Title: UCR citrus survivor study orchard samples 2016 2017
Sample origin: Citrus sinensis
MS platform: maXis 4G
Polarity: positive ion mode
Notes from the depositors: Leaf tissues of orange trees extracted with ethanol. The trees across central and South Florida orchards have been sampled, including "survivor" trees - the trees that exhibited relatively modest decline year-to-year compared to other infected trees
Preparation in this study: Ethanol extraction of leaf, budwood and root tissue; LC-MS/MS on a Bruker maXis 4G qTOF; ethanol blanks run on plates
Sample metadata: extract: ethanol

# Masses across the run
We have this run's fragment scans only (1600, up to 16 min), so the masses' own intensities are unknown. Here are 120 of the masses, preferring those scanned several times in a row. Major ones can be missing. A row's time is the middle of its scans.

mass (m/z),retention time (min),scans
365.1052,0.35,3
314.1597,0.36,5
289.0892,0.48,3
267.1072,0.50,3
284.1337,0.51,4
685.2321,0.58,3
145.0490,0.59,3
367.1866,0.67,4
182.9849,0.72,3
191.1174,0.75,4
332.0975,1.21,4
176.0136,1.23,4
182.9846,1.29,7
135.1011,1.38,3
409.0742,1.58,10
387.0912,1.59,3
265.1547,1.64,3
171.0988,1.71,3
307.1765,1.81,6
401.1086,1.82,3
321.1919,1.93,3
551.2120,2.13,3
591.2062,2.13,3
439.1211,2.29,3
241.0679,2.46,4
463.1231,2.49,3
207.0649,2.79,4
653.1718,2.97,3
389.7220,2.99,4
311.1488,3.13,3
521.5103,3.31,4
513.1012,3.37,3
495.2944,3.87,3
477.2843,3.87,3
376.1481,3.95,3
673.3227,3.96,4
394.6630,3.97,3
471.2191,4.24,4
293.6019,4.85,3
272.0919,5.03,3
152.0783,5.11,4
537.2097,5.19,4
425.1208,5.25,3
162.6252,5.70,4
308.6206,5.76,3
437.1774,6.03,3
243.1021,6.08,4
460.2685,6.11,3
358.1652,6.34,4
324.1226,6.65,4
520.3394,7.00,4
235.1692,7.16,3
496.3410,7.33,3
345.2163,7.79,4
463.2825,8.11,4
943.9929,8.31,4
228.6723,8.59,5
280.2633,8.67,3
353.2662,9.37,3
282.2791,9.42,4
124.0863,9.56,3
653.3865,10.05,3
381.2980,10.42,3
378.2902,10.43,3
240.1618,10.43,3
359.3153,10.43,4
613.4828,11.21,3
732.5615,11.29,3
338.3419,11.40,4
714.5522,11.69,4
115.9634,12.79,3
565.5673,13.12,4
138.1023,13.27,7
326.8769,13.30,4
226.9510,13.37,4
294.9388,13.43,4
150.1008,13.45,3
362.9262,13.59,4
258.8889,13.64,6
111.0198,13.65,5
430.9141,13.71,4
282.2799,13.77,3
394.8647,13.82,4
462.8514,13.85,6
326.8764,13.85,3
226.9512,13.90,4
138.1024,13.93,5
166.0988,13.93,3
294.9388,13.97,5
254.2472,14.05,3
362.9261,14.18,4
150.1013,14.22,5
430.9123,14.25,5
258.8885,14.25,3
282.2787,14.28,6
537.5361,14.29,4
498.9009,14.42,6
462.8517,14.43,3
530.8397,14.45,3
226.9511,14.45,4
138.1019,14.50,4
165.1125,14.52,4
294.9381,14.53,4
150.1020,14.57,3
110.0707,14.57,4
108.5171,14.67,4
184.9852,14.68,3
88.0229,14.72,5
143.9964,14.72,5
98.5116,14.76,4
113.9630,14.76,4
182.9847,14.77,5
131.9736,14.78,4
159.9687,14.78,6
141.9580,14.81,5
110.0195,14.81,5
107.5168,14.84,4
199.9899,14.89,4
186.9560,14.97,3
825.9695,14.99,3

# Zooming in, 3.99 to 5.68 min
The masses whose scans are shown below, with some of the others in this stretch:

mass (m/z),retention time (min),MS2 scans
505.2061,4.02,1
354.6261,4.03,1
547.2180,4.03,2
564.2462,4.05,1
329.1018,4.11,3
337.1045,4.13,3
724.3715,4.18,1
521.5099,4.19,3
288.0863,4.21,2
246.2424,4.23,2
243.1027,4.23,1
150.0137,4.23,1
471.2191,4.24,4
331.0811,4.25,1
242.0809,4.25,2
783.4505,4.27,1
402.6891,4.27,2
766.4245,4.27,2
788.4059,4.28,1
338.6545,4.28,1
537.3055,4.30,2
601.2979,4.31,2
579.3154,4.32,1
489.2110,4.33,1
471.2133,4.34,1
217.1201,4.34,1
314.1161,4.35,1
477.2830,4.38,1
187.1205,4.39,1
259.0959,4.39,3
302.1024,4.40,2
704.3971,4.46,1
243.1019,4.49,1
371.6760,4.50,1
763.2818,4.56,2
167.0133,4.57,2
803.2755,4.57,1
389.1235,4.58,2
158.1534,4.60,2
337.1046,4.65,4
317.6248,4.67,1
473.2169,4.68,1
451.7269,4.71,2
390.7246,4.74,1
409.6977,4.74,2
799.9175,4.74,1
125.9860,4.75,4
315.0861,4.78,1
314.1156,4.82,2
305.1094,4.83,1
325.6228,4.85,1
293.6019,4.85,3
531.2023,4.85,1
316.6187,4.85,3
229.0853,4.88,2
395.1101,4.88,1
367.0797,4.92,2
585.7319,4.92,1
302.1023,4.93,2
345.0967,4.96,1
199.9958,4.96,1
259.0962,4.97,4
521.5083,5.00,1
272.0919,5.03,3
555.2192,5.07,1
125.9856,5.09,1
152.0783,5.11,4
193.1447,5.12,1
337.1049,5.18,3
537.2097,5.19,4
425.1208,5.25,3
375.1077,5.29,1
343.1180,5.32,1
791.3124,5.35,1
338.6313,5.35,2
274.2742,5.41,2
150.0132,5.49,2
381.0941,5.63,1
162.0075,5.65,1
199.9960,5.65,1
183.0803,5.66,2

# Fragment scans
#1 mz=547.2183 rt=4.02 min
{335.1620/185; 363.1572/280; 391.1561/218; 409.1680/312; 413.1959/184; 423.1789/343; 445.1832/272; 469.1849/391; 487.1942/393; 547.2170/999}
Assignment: Best ion formula, uncertain: C28H35O11+.
Peak formulas, by exact mass:
- 547.2170 C28H35O11+ (precursor)
- 487.1942 C26H31O9+ (C2H4O2 lost)
- 469.1849 C26H29O8+ (C2H6O3 lost)
- 445.1832 C24H29O8+ (C4H6O3 lost)
- 423.1789 C25H27O6+ (C3H8O5 lost)
- 413.1959 C24H29O6+ (C4H6O5 lost)
- 409.1680 C17H29O11+ (C11H6 lost)
- 391.1561 C17H27O10+ (C11H8O lost)
- 363.1572 C23H23O4+ (C5H12O7 lost)
- 335.1620 C22H23O3+

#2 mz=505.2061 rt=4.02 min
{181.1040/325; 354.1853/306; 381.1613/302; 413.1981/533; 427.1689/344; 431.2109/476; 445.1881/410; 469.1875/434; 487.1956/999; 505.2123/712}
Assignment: Neutral losses: H2O to 487.1956, 2 H2O to 469.1875. Formula candidates: C24H30FN4O7+, score 0.18. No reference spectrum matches.

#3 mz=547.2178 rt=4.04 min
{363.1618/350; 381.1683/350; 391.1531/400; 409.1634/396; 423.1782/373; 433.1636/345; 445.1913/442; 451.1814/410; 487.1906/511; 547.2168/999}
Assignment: Best ion formula, uncertain: C28H35O11+.
Peak formulas, by exact mass:
- 547.2168 C28H35O11+ (precursor)
- 433.1636 C26H25O6+
- 423.1782 C25H27O6+ (C3H8O5 lost)
- 409.1634 C24H25O6+ (C4H10O5 lost)
- 381.1683 C23H25O5+ (C5H10O6 lost)
Candidates for C28H34O11 [M+H]+, with the chance of each:
- CC(=O)OC1C(C)(C)C2CC(=O)OCC23C2CCC4(C)C(c5ccoc5)OC(=O)CC4(O)C24CC1(O)C3(O)O4, p=14%
- something else, p=86%

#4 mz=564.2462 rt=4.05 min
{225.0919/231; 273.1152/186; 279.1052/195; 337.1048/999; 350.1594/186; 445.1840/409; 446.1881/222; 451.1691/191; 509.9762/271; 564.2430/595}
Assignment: Best ion formula, uncertain: C28H38NO11+. This ion alone may not settle the call.
Peak formulas, by exact mass:
- 564.2430 C28H38NO11+ (precursor)
- 445.1840 C24H29O8+ (C4H9NO3 lost)
- 350.1594 C18H24NO6+
- 279.1052 C11H19O8+
- 225.0919 C15H13O2+

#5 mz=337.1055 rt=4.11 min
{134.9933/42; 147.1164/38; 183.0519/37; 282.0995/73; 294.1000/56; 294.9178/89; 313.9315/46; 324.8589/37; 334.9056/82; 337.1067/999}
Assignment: Best ion formula, uncertain: C18H18NaO5+. This ion alone may not settle the call.

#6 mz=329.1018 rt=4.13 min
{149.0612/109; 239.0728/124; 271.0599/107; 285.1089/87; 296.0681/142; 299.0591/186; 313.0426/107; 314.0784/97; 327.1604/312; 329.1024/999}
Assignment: Best ion formula, uncertain: C18H17O6+.

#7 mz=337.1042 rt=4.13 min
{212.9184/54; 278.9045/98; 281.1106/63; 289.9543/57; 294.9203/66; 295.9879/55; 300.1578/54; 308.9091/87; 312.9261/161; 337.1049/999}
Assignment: Best ion formula, uncertain: C18H18NaO5+. This ion alone may not settle the call.

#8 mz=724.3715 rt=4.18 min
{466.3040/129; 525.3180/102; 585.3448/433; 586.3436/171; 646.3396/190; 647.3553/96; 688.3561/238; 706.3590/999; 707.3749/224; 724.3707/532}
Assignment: Best ion formula, uncertain: C41H50N5O7+.
Peak formulas, by exact mass:
- 724.3707 C41H50N5O7+ (precursor)
- 706.3590 C41H48N5O6+ (H2O lost)
- 647.3553 C40H47N4O4+ (CH3NO3 lost)
- 646.3396 C39H44N5O4+ (C2H6O3 lost)

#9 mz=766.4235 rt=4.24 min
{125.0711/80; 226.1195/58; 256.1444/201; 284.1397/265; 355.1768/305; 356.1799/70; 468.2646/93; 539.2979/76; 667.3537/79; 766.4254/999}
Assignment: C38H56N9O8+; most likely C38H55N9O8 as [M+H]+. No structure assigned. Likely class: Carboxylic acids and derivatives.
Peak formulas, by exact mass:
- 766.4254 C38H56N9O8+ (precursor)
- 667.3537 C33H47N8O7+ (C5H9NO lost)
- 256.1444 C15H18N3O+
- 125.0711 C6H9N2O+

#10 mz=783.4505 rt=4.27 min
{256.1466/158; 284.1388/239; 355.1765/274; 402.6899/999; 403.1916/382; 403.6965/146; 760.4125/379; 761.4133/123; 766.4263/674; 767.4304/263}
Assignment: Appears at about the same time as scan 9, and together they fit one molecule, C38H55N9O8, as [M+H]+ there and [M+NH4]+ here. That would make the ion C38H59N10O8+.
Peak formulas, by exact mass:
- 766.4263 C38H56N9O8+ (NH3 lost)

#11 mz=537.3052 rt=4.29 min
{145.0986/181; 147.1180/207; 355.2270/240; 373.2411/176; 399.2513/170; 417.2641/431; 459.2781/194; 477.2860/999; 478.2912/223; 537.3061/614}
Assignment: C29H45O9+; most likely C29H44O9 as [M+H]+. No structure assigned.
Peak formulas, by exact mass:
- 537.3061 C29H45O9+ (precursor)
- 477.2860 C27H41O7+ (C2H4O2 lost)
- 417.2641 C25H37O5+ (C4H8O4 lost)
- 399.2513 C25H35O4+ (C4H10O5 lost)
- 355.2270 C23H31O3+ (C6H14O6 lost)
- 147.1180 C11H15+

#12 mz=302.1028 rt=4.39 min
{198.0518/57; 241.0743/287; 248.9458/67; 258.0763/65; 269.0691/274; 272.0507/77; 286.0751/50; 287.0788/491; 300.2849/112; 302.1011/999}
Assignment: C16H16NO5+; most likely C16H15NO5 as [M+H]+. No structure assigned.
Peak formulas, by exact mass:
- 302.1011 C16H16NO5+ (precursor)
- 258.0763 C14H12NO4+ (C2H4O lost)

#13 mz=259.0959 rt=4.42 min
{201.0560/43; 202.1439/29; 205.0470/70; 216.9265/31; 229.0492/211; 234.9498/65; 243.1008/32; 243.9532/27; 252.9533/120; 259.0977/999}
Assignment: Composition C15H15O4+; not identified further.

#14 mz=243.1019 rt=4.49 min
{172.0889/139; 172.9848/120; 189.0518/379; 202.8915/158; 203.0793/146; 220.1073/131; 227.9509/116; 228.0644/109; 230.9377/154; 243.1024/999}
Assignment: Composition C15H15O3+; not identified further. A better scan would help confirm this. Much of the strong signal is not assigned to this ion.

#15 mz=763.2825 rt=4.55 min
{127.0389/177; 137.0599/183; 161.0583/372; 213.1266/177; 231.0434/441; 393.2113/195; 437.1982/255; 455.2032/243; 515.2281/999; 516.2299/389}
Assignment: No confident formula. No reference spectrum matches.

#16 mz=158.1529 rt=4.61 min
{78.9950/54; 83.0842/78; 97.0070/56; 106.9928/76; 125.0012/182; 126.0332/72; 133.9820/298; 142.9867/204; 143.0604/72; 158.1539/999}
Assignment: Best ion formula, uncertain: C9H20NO+. A better scan would help confirm this.

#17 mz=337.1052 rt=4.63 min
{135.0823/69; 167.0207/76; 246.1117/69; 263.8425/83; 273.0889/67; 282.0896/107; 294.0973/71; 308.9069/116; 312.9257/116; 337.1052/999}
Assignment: Composition C18H18NaO5+; not identified further. This ion alone may not settle the call.

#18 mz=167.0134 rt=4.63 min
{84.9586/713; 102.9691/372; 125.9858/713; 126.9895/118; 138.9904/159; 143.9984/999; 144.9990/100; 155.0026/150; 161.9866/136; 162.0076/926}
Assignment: Reads as calcium adduct ion (CaC5H7N2O2+).

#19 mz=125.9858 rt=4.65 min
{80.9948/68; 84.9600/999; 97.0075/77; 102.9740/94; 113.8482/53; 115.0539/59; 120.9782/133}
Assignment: Reads as calcium adduct ion (CaC3H4NO2+).

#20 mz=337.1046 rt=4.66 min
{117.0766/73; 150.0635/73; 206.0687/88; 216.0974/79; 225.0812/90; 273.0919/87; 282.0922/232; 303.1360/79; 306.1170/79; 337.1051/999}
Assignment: Best ion formula, uncertain: C18H18NaO5+. This ion alone may not settle the call.

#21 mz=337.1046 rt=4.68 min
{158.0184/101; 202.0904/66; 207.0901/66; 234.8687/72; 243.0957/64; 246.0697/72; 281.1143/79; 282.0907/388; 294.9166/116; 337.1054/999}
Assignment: Best ion formula, uncertain: C18H18NaO5+.

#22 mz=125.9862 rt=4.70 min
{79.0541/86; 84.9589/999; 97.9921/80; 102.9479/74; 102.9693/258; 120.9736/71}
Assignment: Reads as calcium adduct ion (CaC3H4NO2+). A better scan would help confirm this.

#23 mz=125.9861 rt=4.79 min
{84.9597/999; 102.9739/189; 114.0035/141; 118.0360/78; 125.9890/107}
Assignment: Reads as calcium adduct ion (CaC3H4NO2+). A better scan would help confirm this.

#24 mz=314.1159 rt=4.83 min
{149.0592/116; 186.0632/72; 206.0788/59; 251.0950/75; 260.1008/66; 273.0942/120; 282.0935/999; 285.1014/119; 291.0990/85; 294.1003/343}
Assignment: Best ion formula, uncertain: C15H21ClNO4+. A better scan would help confirm this. Much of the strong signal is not assigned to this ion.

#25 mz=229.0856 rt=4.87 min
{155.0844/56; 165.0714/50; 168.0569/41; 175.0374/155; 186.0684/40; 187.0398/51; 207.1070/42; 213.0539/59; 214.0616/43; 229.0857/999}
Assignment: Composition C14H13O3+; not identified further.

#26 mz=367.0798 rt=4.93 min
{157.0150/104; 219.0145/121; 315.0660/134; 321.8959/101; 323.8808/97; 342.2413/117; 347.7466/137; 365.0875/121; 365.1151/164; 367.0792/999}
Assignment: Best ion formula, uncertain: C18H16NaO7+. A better scan would help confirm this.

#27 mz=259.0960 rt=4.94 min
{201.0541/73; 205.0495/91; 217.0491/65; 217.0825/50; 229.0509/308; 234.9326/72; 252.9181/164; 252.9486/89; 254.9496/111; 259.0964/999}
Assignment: Best ion formula, uncertain: C15H15O4+.

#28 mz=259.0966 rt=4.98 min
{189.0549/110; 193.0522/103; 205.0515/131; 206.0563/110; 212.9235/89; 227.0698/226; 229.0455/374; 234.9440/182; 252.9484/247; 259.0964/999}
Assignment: Best ion formula, uncertain: C15H15O4+.

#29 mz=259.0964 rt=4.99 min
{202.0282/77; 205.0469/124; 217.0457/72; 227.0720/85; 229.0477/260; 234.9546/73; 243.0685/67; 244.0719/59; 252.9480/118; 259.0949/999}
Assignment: Composition C15H15O4+; not identified further.

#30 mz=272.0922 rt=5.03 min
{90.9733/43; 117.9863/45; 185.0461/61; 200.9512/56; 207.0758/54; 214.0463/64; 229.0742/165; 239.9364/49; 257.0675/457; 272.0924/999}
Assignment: Composition C15H14NO4+; not identified further. A better scan would help confirm this.

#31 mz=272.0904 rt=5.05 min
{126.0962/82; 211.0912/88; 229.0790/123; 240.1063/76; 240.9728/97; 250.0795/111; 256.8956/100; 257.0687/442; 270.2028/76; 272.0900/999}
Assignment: Composition C15H14NO4+; not identified further. A better scan would help confirm this.

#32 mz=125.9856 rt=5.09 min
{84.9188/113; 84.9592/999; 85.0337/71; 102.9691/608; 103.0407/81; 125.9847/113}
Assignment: Reads as calcium adduct ion (CaC3H4NO2+). A better scan would help confirm this.

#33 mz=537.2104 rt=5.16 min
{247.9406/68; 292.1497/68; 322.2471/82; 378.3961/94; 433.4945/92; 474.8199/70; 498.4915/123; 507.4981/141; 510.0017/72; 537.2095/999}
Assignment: Best ion formula, uncertain: C30H33O9+. A better scan would help confirm this.

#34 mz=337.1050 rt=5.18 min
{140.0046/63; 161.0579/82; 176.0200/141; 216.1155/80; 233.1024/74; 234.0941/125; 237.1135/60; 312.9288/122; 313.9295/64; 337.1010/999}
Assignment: Best ion formula, uncertain: C18H18NaO5+. This ion alone may not settle the call.

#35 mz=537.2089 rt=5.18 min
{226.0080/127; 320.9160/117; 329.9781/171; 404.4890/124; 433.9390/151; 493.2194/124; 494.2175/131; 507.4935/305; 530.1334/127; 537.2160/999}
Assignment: Best ion formula, uncertain: C30H33O9+. A better scan would help confirm this. Much of the strong signal is not assigned to this ion.

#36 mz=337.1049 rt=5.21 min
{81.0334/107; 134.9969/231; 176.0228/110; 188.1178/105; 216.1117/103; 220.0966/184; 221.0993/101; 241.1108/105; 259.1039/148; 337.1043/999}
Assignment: Best ion formula, uncertain: C18H18NaO5+. This ion alone may not settle the call.

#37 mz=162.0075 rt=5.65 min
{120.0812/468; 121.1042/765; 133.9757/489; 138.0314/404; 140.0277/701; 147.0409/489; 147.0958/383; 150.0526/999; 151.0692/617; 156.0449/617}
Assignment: Neutral losses: C2H4 to 133.9757. No confident formula. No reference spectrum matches.

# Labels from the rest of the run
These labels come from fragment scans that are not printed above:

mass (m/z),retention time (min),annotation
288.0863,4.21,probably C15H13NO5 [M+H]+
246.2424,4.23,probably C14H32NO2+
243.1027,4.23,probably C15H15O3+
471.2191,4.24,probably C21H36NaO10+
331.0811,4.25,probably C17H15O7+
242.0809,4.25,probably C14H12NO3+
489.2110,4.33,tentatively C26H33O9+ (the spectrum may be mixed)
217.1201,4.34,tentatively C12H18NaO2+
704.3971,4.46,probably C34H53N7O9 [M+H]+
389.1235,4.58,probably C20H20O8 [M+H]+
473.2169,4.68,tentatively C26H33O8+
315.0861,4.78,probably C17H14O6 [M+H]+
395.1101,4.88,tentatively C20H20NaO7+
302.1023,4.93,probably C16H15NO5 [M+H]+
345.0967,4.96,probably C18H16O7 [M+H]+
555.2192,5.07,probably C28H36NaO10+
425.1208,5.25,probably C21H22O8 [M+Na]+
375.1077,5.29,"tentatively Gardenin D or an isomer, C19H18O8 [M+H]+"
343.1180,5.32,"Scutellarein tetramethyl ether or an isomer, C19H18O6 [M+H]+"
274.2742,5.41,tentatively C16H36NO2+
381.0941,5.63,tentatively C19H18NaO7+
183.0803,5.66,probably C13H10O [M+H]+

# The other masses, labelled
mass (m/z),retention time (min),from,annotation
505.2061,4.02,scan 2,unassigned
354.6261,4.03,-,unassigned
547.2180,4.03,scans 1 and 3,tentatively C28H35O11+
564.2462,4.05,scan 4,tentatively C28H38NO11+
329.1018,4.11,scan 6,tentatively C18H17O6+
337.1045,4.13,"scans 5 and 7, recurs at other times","tentatively C18H18NaO5+ (perhaps background, or a peak's tail)"
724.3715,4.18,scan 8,tentatively C41H50N5O7+
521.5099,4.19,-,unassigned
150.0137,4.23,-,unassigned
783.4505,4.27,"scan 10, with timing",probably [M+NH4]+ of the molecule that gives 766.4245 (C38H55N9O8)
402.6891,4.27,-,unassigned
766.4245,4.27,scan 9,probably C38H55N9O8 [M+H]+
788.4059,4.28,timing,probably [M+Na]+ of the molecule that gives 766.4245 (C38H55N9O8)
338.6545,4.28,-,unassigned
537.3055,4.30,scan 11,probably C29H44O9 [M+H]+
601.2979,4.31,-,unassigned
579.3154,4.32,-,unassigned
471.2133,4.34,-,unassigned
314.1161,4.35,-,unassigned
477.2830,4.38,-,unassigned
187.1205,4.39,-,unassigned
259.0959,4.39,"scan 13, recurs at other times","probably C15H15O4+ (perhaps background, or a peak's tail)"
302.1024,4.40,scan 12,probably C16H15NO5 [M+H]+
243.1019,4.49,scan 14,probably C15H15O3+ (the spectrum may be mixed)
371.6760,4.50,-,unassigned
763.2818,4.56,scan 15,unassigned
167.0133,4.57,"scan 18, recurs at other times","probably a calcium adduct ion (perhaps background, or a peak's tail)"
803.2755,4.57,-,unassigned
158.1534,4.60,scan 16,tentatively C9H20NO+
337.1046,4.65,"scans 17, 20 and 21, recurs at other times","probably C18H18NaO5+ (perhaps background, or a peak's tail)"
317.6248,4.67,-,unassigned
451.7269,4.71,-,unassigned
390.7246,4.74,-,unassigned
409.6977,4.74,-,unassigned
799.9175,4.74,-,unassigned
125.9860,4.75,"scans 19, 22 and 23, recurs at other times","probably a calcium adduct ion (perhaps background, or a peak's tail)"
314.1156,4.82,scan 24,tentatively C15H21ClNO4+ (the spectrum may be mixed)
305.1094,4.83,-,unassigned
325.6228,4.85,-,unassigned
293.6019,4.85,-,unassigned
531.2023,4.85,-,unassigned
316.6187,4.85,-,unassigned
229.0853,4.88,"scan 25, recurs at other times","probably C14H13O3+ (perhaps background, or a peak's tail)"
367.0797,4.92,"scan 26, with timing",probably [M+Na]+ of the molecule that gives 345.0967 (C18H16O7)
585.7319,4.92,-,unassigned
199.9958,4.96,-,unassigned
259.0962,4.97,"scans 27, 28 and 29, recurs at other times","tentatively C15H15O4+ (perhaps background, or a peak's tail)"
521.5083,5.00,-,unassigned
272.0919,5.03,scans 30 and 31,probably C15H14NO4+
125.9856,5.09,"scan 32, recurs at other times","probably a calcium adduct ion (perhaps background, or a peak's tail)"
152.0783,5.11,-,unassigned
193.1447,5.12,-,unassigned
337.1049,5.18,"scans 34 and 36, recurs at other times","tentatively C18H18NaO5+ (perhaps background, or a peak's tail)"
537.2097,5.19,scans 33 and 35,tentatively C30H33O9+
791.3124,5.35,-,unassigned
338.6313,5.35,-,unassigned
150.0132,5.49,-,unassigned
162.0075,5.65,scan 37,unassigned
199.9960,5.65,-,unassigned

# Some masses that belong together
- At 4.27 min, 3 masses probably come from one molecule, C38H55N9O8: 766.4245 [M+H]+, 788.4059 [M+Na]+ and 783.4505 [M+NH4]+.
- At 4.96 min, 2 masses probably come from one molecule, C18H16O7: 345.0967 [M+H]+ and 367.0797 [M+Na]+.